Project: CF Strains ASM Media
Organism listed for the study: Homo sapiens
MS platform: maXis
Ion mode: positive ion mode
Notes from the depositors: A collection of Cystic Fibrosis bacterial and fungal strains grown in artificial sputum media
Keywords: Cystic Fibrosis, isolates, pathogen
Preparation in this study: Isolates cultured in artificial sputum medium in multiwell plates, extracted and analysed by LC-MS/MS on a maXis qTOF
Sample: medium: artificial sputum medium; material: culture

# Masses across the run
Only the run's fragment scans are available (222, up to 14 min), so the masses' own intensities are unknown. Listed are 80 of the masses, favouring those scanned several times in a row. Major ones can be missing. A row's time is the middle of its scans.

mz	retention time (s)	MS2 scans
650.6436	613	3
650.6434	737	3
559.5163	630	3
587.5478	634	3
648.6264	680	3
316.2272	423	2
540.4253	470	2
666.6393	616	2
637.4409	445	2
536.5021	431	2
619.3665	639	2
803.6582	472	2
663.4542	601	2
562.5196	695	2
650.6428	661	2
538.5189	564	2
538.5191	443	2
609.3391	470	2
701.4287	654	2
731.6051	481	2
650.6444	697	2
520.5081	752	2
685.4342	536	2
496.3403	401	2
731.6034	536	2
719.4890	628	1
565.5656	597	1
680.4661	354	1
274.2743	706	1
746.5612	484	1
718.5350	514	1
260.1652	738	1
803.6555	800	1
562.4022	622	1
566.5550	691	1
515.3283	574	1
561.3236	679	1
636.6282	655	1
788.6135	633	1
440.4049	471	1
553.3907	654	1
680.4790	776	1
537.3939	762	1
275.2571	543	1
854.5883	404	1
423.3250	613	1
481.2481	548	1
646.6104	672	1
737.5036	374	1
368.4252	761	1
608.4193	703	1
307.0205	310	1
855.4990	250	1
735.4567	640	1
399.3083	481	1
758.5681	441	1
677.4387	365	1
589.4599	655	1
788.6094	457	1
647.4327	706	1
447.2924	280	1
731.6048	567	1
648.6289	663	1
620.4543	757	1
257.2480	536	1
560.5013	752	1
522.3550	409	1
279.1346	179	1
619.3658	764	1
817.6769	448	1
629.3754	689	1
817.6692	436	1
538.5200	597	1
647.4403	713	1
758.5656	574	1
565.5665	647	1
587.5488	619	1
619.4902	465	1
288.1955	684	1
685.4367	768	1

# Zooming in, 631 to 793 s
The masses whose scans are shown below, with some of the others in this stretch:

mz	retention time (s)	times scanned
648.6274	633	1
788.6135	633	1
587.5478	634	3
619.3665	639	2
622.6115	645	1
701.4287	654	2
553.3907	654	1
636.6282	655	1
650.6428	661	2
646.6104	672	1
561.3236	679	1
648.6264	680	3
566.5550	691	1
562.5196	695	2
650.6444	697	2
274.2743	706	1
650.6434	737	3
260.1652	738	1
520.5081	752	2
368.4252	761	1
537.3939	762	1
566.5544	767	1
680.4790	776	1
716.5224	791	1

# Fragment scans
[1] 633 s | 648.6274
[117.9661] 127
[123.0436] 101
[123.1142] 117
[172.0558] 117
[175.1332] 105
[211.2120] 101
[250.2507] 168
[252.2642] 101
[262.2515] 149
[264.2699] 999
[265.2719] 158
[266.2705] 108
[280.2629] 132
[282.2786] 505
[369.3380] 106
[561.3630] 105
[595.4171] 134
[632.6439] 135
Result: [M+H]+ of Cer 18:1;O2/24:1, C42H81NO3 (rule-based lipid annotation). Double-bond positions are not determined.
Annotated peaks:
- m/z 369.3380 C23H45O3+
- m/z 282.2786 C18H36NO+
- m/z 280.2629 C18H34NO+
- m/z 264.2699 C18H34N+
- m/z 262.2515 C18H32N+
- m/z 175.1332 C9H19O3+
- m/z 123.0436 C7H7O2+

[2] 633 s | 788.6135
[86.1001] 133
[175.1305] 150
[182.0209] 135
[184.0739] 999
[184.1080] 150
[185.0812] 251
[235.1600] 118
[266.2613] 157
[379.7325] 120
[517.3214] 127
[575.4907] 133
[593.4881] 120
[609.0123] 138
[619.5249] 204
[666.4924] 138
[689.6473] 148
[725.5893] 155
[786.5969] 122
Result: phosphatidylcholine; PC 36:1; C44H86NO8P; [M+H]+.
Annotated peaks:
- m/z 619.5249 C39H71O5+
- m/z 593.4881 C33H70O6P+ loss of C11H17NO2
- m/z 185.0812 C9H13O4+
- m/z 184.0739 C5H15NO4P+
- m/z 182.0209 C4H9NO5P+

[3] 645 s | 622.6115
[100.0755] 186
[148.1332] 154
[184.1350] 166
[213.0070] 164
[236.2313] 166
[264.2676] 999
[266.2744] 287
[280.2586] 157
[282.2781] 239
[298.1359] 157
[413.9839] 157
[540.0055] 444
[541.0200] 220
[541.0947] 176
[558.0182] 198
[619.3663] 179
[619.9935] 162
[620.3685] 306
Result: [M+H]+ of Cer 18:1;O2/22:0, C40H79NO3 (rule-based lipid annotation).
Annotated peaks:
- m/z 282.2781 C18H36NO+
- m/z 264.2676 C18H34N+
- m/z 148.1332 C7H18NO2+
- m/z 100.0755 C5H10NO+

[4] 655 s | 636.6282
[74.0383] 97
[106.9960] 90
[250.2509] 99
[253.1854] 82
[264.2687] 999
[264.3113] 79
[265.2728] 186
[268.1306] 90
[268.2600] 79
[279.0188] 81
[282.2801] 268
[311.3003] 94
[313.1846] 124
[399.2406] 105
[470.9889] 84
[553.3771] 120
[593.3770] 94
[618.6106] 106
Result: ceramide; Cer 18:1;O2/23:0; C41H81NO3; [M+H]+.
Annotated peaks:
- m/z 282.2801 C18H36NO+
- m/z 264.2687 C18H34N+
- m/z 250.2509 C17H32N+

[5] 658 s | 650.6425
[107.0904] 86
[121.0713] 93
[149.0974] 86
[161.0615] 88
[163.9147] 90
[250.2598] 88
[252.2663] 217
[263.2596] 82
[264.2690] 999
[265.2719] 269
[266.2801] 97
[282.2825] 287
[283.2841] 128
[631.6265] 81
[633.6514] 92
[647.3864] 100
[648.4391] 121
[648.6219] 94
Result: Cer 18:1;O2/24:0, C42H83NO3, [M+H]+; ceramide by its class-specific fragments. Double-bond positions are not determined.
Annotated peaks:
- m/z 264.2690 C18H34N+
- m/z 149.0974 C10H13O+

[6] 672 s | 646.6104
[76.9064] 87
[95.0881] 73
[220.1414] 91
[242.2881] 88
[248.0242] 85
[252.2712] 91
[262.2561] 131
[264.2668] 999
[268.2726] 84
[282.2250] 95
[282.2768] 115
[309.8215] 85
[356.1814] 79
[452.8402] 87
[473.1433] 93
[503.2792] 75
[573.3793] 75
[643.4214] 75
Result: Lipid: Cer 18:1;O2/24:2 (C42H79NO3, [M+H]+).
Annotated peaks:
- m/z 282.2768 C18H36NO+
- m/z 264.2668 C18H34N+

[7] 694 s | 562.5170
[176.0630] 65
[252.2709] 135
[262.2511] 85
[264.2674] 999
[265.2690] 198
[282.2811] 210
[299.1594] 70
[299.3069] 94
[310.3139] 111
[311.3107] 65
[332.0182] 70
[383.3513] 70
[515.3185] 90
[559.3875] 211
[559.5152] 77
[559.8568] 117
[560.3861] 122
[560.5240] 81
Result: The fragments point to ceramide: Cer 18:1;O2/18:2, C36H67NO3, [M+H]+. Double-bond positions are not determined.
Annotated peaks:
- m/z 383.3513 C24H47O3+ loss of C12H21N
- m/z 282.2811 C18H36NO+
- m/z 264.2674 C18H34N+
- m/z 262.2511 C18H32N+

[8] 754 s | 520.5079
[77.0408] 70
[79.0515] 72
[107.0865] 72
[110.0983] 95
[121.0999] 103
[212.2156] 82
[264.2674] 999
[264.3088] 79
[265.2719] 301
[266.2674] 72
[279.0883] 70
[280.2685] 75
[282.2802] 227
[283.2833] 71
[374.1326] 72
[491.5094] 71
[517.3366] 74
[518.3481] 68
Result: ceramide; Cer 18:1;O2/16:0; C34H67NO3; [M+H-H2O]+.
Annotated peaks:
- m/z 282.2802 C18H36NO+
- m/z 264.2674 C18H34N+
- m/z 121.0999 C9H13+
- m/z 107.0865 C8H11+

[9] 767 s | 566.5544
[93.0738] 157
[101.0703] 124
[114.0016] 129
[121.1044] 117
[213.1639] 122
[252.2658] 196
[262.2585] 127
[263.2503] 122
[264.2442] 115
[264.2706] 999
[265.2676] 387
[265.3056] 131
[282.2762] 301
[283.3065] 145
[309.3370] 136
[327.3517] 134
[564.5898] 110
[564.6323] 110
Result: Fragments are those of a ceramide. Mass fits Cer 18:1;O2/18:0, C36H71NO3, as [M+H]+. Double-bond positions are not determined.
Annotated peaks:
- m/z 264.2706 C18H34N+
- m/z 213.1639 C16H21+

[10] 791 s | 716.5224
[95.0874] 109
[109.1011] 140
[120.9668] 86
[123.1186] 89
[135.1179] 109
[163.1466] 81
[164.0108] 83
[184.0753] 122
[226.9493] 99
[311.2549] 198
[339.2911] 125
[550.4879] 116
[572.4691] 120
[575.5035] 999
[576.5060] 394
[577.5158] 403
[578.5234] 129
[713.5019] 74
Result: Composition C39H75NO8P+; not identified further. Likely class: Glycerophospholipids.
Annotated peaks:
- m/z 575.5035 C37H67O4+ loss of C2H8NO4P
- m/z 572.4691 C36H62NO4+
- m/z 339.2911 C21H39O3+
- m/z 184.0753 C12H10NO+
- m/z 164.0108 C4H7NO4P+
- m/z 135.1179 C10H15+
- m/z 109.1011 C8H13+

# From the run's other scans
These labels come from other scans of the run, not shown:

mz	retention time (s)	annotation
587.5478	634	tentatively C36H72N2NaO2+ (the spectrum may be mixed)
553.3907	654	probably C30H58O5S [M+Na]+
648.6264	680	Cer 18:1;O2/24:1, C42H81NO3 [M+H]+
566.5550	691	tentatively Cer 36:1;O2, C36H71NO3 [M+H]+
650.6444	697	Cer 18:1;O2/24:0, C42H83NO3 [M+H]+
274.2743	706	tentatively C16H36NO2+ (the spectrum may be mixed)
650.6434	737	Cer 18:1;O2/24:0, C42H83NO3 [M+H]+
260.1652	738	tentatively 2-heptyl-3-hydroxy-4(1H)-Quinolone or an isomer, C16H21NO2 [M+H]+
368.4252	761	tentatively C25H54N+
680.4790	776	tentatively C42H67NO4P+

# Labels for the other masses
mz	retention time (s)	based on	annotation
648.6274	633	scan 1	Cer 18:1;O2/24:1, C42H81NO3 [M+H]+
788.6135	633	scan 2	PC 36:1, C44H86NO8P [M+H]+
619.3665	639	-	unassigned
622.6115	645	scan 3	Cer 18:1;O2/22:0, C40H79NO3 [M+H]+
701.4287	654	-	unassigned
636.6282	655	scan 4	Cer 18:1;O2/23:0, C41H81NO3 [M+H]+
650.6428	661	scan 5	Cer 18:1;O2/24:0, C42H83NO3 [M+H]+
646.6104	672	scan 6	Cer 18:1;O2/24:2, C42H79NO3 [M+H]+
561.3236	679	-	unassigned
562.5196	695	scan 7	Cer 18:1;O2/18:2, C36H67NO3 [M+H]+
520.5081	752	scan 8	Cer 18:1;O2/16:0, C34H67NO3 [M+H-H2O]+
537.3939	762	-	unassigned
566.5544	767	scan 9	Cer 18:1;O2/18:0, C36H71NO3 [M+H]+
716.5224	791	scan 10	C39H75NO8P+